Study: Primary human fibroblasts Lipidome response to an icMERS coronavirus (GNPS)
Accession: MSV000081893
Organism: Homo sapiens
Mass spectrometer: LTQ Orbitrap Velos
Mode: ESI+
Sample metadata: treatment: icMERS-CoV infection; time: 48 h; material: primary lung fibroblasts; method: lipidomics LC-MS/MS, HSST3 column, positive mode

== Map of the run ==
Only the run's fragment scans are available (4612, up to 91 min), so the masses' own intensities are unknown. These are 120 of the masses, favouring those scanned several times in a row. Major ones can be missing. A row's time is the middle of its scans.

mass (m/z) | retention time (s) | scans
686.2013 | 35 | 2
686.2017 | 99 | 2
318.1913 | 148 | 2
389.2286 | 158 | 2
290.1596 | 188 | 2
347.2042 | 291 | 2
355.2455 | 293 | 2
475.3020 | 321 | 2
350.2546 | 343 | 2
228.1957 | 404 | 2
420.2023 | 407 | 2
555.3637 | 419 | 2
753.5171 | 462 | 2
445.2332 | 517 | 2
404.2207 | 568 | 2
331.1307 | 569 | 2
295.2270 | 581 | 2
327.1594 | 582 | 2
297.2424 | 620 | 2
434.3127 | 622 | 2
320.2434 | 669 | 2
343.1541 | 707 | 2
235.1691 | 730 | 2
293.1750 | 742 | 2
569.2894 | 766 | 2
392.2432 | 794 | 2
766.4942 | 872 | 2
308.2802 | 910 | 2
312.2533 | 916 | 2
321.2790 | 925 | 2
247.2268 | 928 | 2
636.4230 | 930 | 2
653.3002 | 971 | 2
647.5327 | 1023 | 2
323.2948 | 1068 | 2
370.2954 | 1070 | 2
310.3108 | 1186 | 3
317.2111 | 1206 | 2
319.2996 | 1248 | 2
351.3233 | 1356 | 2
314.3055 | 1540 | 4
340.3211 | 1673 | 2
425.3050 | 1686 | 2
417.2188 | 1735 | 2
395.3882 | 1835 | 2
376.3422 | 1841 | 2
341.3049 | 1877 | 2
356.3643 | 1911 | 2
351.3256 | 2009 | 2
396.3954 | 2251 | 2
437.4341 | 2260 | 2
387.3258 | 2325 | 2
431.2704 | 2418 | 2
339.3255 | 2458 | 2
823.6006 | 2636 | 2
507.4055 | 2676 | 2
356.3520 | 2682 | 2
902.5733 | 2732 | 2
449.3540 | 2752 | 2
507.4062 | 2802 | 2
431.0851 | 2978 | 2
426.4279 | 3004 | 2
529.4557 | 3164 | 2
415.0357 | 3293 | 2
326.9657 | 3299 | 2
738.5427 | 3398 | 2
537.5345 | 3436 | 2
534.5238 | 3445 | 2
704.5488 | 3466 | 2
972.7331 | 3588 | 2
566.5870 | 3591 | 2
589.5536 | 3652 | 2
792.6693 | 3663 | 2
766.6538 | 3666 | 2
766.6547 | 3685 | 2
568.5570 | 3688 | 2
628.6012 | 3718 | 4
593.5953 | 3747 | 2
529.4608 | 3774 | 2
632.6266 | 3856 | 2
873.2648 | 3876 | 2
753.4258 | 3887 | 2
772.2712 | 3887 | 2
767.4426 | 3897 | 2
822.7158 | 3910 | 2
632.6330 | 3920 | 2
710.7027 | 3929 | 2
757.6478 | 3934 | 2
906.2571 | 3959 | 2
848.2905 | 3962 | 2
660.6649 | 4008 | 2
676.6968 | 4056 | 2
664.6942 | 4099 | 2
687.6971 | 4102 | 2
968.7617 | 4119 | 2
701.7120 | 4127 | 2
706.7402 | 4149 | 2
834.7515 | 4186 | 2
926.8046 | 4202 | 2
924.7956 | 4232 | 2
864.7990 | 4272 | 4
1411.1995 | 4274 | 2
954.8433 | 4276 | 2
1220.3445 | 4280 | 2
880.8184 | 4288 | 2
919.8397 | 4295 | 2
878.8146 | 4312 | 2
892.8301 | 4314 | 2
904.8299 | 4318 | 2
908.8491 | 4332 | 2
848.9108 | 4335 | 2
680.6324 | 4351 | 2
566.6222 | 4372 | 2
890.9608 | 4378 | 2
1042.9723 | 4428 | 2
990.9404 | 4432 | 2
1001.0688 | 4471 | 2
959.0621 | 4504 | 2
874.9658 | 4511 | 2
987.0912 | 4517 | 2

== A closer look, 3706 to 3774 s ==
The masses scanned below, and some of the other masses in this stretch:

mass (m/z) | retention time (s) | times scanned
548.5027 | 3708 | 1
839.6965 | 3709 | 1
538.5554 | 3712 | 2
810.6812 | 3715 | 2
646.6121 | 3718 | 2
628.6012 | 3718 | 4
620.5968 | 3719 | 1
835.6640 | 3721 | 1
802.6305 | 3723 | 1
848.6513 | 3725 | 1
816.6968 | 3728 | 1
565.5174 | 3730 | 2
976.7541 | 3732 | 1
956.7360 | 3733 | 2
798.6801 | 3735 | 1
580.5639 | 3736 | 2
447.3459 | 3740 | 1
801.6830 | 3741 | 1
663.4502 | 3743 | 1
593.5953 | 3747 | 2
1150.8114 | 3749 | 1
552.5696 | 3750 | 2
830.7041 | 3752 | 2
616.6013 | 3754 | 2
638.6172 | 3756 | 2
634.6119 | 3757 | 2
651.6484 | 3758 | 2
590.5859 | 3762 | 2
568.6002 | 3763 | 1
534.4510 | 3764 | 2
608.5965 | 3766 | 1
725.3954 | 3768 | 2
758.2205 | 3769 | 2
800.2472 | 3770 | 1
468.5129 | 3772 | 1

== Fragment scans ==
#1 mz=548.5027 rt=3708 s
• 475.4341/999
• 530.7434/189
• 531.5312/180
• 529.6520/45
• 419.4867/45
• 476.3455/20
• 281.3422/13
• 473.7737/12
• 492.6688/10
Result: Likely the lipid Cer 35:3;O2 (C35H65NO3, [M+H]+). This scan alone may not settle the call. Confidence 0.73.
Annotated peaks:
m/z 475.4341 C31H57NO2+•

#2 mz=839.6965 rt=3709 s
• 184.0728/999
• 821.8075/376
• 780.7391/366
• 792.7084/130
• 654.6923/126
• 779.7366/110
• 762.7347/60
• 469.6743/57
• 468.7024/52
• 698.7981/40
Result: SM 44:3;O2, C49H95N2O6P, [M+H]+; sphingomyelin by its class-specific fragments.
Annotated peaks:
m/z 184.0728 C5H15NO4P+
m/z 654.6923 C46H88N+

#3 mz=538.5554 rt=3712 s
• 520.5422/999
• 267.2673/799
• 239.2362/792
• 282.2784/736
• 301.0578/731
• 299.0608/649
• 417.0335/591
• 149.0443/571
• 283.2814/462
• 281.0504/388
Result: Mass differences fit H2O to 520.5422. No formula scored well. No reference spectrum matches.

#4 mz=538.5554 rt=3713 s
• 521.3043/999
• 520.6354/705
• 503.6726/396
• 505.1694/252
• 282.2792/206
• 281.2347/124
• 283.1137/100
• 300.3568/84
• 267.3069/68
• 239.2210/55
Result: Best ion formula, uncertain: C35H72NO2+. This scan alone may not settle the call. Some main peaks are unassigned, so the spectrum may be mixed.

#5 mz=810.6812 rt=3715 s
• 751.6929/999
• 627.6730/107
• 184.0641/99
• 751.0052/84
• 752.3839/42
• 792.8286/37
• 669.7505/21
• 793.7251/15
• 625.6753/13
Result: Best ion formula, uncertain: C48H92NO8+. Some main peaks are unassigned, so the spectrum may be mixed.

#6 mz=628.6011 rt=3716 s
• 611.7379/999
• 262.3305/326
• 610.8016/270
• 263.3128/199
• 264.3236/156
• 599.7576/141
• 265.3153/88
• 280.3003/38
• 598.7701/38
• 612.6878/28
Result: The ion is C42H78NO2+. This scan alone may not settle the call. Some main peaks are unassigned, so the spectrum may be mixed.

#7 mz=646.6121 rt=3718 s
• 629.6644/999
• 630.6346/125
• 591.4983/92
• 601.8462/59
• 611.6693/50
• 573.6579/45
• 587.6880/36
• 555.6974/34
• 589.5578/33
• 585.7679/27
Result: Best ion formula, uncertain: C42H80NO3+. This scan alone may not settle the call. Some main peaks are unassigned, so the spectrum may be mixed.

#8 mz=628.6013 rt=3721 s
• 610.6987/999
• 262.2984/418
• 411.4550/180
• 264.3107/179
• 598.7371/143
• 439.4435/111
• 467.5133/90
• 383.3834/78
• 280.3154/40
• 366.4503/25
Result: The ion is C42H78NO2+. This scan alone may not settle the call. Some main peaks are unassigned, so the spectrum may be mixed.

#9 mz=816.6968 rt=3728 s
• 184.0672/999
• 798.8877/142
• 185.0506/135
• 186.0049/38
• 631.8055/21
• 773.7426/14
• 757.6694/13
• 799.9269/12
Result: Best ion formula, uncertain: C46H95N3O6P+.

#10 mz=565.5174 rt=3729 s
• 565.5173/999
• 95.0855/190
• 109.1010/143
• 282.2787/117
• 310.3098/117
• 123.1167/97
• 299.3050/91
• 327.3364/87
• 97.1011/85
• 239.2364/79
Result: Best ion formula, uncertain: C36H69O4+.
Annotated peaks:
m/z 95.0855 C7H11+
m/z 97.1011 C7H13+
m/z 109.1010 C8H13+
m/z 123.1167 C9H15+
m/z 239.2364 C16H31O+
m/z 565.5173 C36H69O4+ (precursor)

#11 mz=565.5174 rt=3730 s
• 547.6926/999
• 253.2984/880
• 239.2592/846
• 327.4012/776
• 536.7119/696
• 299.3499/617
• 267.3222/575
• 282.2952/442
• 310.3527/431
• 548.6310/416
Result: Best ion formula, uncertain: C36H69O4+. This scan alone may not settle the call.

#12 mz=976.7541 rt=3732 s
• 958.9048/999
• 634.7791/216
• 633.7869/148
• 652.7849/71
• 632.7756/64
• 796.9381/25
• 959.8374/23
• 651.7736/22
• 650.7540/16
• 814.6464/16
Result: Best ion formula, uncertain: C54H104NO13+. The selected precursor is its M+2 isotope peak.

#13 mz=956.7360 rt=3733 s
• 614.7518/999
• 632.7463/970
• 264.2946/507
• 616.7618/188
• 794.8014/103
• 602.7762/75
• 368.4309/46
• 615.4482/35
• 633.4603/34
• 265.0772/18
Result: The ion is C54H102NO12+. This scan alone may not settle the call.

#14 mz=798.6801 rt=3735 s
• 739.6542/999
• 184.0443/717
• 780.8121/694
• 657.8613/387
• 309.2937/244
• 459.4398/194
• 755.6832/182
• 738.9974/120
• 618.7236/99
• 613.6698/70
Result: Best ion formula, uncertain: C47H92NO8+. This scan alone may not settle the call. Some main peaks are unassigned, so the spectrum may be mixed.

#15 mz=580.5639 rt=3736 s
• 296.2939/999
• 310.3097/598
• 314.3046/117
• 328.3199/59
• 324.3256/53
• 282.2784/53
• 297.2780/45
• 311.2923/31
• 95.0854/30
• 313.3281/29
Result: Ion C37H74NO3+, likely [M+H]+ of C37H73NO3; structure open. Confidence 0.98. Likely class: Fatty Acyls.
Annotated peaks:
m/z 282.2784 C18H36NO+
m/z 296.2939 C19H38NO+
m/z 297.2780 C19H37O2+
m/z 310.3097 C20H40NO+
m/z 314.3046 C19H40NO2+
m/z 324.3256 C21H42NO+
m/z 328.3199 C20H42NO2+
Structure candidates for C37H73NO3 [M+H]+, most likely first:
N-heptadecanoyl-N-(2-hydroxyethyl)octadecanamide, CCCCCCCCCCCCCCCCCC(=O)N(CCO)C(=O)CCCCCCCCCCCCCCCC, p=0.21
CCCCCCCCCCCCCCCCCC(=O)OCCNC(=O)CCCCCCCCCCCCCCCC (in silico), p=0.04
other, p=0.75

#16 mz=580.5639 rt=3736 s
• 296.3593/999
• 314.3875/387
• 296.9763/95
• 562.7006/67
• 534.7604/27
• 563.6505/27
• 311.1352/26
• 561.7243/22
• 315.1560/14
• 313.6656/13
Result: The ion is C37H74NO3+. This scan alone may not settle the call. Some main peaks are unassigned, so the spectrum may be mixed.

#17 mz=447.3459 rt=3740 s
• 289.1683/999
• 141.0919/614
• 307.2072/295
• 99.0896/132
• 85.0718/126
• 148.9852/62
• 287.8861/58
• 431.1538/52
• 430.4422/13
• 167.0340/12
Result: The ion is C28H47O4+. This scan alone may not settle the call. Some main peaks are unassigned, so the spectrum may be mixed.

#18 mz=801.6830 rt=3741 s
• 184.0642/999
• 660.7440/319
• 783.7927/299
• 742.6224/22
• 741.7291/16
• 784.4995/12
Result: A weak lead: SM 41:1;O2, C46H93N2O6P, [M+H]+. Confidence 0.57.

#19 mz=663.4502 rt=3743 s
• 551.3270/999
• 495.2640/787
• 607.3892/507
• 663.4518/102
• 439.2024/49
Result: Likely Tris(2,4-di-tert-butylphenyl)phosphate, CC(C)(C)c1ccc(OP(=O)(Oc2ccc(C(C)(C)C)cc2C(C)(C)C)Oc2ccc(C(C)(C)C)cc2C(C)(C)C)c(C(C)(C)C)c1 or a close isomer (C42H63O4P, [M+H]+). Confidence 0.75. Likely class: Organic phosphoric acids and derivatives.
Annotated peaks:
m/z 439.2024 C26H32O4P+
m/z 495.2640 C30H40O4P+
m/z 551.3270 C34H48O4P+
m/z 607.3892 C38H56O4P+ (C4H8 lost)
m/z 663.4518 C42H64O4P+ (precursor)
Structure candidates for C42H63O4P [M+H]+, most likely first:
Tris(2,4-di-tert-butylphenyl)phosphate, CC(C)(C)c1ccc(OP(=O)(Oc2ccc(C(C)(C)C)cc2C(C)(C)C)Oc2ccc(C(C)(C)C)cc2C(C)(C)C)c(C(C)(C)C)c1, p=0.40
tris(3,5-ditert-butylphenyl) phosphate, CC(C)(C)c1cc(OP(=O)(Oc2cc(C(C)(C)C)cc(C(C)(C)C)c2)Oc2cc(C(C)(C)C)cc(C(C)(C)C)c2)cc(C(C)(C)C)c1, p=0.04
other, p=0.56

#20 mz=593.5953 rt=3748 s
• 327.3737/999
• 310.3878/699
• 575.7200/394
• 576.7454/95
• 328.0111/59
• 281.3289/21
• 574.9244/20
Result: The ion is C38H77N2O2+. This scan alone may not settle the call.

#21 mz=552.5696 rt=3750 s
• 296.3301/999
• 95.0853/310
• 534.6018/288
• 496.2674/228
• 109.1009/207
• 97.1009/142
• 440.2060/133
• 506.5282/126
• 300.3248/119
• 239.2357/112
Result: Best ion formula, uncertain: C36H74NO2+. This scan alone may not settle the call. Confidence 0.66.
Annotated peaks:
m/z 95.0853 C7H11+
m/z 97.1009 C7H13+
m/z 109.1009 C8H13+
m/z 239.2357 C16H31O+
m/z 296.3301 C20H42N+
m/z 300.3248 C19H42NO+
m/z 506.5282 C34H68NO+ (C2H6O lost)

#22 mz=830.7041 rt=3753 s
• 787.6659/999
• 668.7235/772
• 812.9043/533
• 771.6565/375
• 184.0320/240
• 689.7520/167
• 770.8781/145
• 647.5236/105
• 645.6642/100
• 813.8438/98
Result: The ion is C48H97NO7P+. This scan alone may not settle the call.

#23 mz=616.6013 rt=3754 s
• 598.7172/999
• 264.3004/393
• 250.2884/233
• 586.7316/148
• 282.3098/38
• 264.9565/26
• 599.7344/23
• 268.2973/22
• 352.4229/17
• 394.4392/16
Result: The ion is C41H78NO2+. This scan alone may not settle the call. Some main peaks are unassigned, so the spectrum may be mixed.

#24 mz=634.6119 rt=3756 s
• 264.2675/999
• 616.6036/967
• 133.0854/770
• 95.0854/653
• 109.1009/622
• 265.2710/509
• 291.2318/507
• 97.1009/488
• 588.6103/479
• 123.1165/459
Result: Lipid: Cer 18:1;O2/23:1 (C41H79NO3, [M+H]+).
Annotated peaks:
m/z 95.0854 C7H11+
m/z 97.1009 C7H13+
m/z 109.1009 C8H13+
m/z 123.1165 C9H15+
m/z 264.2675 C18H34N+
m/z 291.2318 C19H31O2+
m/z 588.6103 C40H78NO+ (CH2O2 lost)
m/z 616.6036 C41H78NO2+ (H2O lost)

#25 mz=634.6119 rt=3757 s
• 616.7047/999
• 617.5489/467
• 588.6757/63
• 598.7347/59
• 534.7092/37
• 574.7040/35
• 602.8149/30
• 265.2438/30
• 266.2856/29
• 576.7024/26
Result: The ion is C41H80NO3+. This scan alone may not settle the call. Some main peaks are unassigned, so the spectrum may be mixed.

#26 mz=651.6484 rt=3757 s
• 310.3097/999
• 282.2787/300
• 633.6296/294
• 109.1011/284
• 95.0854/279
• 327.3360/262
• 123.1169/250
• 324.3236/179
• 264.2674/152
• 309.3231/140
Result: Likely inorganic or metal-containing ion. This scan alone may not settle the call. Confidence 0.73.

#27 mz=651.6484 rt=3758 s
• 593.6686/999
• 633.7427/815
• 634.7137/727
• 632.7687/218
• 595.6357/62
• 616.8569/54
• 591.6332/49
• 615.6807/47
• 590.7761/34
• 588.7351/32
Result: Likely inorganic or metal-containing ion. This scan alone may not settle the call. Confidence 0.71.

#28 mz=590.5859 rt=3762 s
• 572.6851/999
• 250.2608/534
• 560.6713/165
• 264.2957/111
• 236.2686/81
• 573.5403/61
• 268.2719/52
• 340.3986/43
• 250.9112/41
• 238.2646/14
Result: Best ion formula, uncertain: C39H76NO2+. This scan alone may not settle the call. Some main peaks are unassigned, so the spectrum may be mixed.

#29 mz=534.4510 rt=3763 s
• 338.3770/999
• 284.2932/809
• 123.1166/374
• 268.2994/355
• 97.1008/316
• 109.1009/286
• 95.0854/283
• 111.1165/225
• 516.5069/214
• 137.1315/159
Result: Best ion formula, uncertain: C33H60NO4+. Confidence 0.57.
Annotated peaks:
m/z 95.0854 C7H11+
m/z 97.1008 C7H13+
m/z 109.1009 C8H13+
m/z 111.1165 C8H15+
m/z 123.1166 C9H15+
m/z 137.1315 C10H17+
m/z 268.2994 C18H38N+
m/z 284.2932 C18H38NO+
m/z 338.3770 C23H48N+

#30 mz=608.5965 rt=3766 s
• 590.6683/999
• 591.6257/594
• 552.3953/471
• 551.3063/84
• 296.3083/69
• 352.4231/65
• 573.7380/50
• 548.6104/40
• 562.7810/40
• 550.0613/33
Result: Best ion formula, uncertain: C39H78NO3+. This scan alone may not settle the call.

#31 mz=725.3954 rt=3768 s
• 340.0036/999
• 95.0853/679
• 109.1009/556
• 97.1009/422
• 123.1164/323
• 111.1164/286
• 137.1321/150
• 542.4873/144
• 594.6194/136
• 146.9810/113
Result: Small ions: 137.1321 C10H17+, 123.1164 C9H15+, 111.1164 C8H15+, 109.1009 C8H13+, 97.1009 C7H13+, 95.0853 C7H11+. No formula scored well. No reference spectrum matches.

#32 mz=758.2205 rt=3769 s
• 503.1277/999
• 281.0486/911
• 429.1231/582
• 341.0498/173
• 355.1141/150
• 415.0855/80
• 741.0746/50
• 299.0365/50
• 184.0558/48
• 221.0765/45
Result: Likely siloxane background ion. This scan alone may not settle the call. Confidence 0.93.

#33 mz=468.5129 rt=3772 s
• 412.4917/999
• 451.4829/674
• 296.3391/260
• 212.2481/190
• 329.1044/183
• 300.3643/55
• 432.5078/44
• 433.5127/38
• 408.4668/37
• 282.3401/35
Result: Best ion formula, uncertain: C31H66NO+.

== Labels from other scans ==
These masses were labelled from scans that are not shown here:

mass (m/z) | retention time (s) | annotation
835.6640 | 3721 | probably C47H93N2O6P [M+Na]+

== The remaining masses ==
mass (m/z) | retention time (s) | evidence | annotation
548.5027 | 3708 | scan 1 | likely Cer 35:3;O2, C35H65NO3 [M+H]+
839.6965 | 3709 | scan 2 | SM 44:3;O2, C49H95N2O6P [M+H]+
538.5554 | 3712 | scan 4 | tentatively C35H72NO2+ (the spectrum may be mixed)
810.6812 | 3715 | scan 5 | tentatively C48H92NO8+ (the spectrum may be mixed)
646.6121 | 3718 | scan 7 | tentatively C42H80NO3+ (the spectrum may be mixed)
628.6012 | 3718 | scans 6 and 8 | probably C42H78NO2+ (the spectrum may be mixed)
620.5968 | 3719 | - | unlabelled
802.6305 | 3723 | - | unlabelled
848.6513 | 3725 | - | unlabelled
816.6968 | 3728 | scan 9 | tentatively C46H95N3O6P+
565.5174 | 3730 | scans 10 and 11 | tentatively C36H69O4+
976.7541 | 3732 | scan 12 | perhaps an isotope peak of C54H104NO13+
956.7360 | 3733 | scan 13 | probably C54H102NO12+
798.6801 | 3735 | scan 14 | tentatively C47H92NO8+ (the spectrum may be mixed)
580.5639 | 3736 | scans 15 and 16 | probably C37H73NO3 [M+H]+
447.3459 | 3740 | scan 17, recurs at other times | probably C28H47O4+ (the spectrum may be mixed) (perhaps background, or a peak's tail)
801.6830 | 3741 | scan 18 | tentatively SM 41:1;O2, C46H93N2O6P [M+H]+
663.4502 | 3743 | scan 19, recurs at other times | likely Tris(2,4-di-tert-butylphenyl)phosphate or an isomer, C42H63O4P [M+H]+, usually a lab contaminant (perhaps background, or a peak's tail)
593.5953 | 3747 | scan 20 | probably C38H77N2O2+
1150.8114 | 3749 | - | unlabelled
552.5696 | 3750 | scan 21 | tentatively C36H74NO2+
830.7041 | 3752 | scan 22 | probably C48H97NO7P+
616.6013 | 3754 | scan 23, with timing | probably [M+H-H2O]+ of the molecule that gives 634.6119 (Cer 18:1;O2/23:1)
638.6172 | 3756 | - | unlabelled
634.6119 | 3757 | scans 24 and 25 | Cer 18:1;O2/23:1, C41H79NO3 [M+H]+
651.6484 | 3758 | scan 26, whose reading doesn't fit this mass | unlabelled
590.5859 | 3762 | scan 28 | tentatively C39H76NO2+ (the spectrum may be mixed)
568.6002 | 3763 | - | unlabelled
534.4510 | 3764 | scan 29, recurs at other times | tentatively C33H60NO4+ (perhaps background, or a peak's tail)
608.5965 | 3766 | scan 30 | tentatively C39H78NO3+
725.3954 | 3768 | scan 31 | unlabelled
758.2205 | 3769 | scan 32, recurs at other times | probably a siloxane background ion (perhaps background, or a peak's tail)
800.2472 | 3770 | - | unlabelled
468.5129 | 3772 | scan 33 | tentatively C31H66NO+

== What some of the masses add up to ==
- At 3757 s, 2 masses probably come from one molecule, Cer 18:1;O2/23:1 (C41H79NO3): 634.6119 [M+H]+ and 616.6013 [M+H-H2O]+.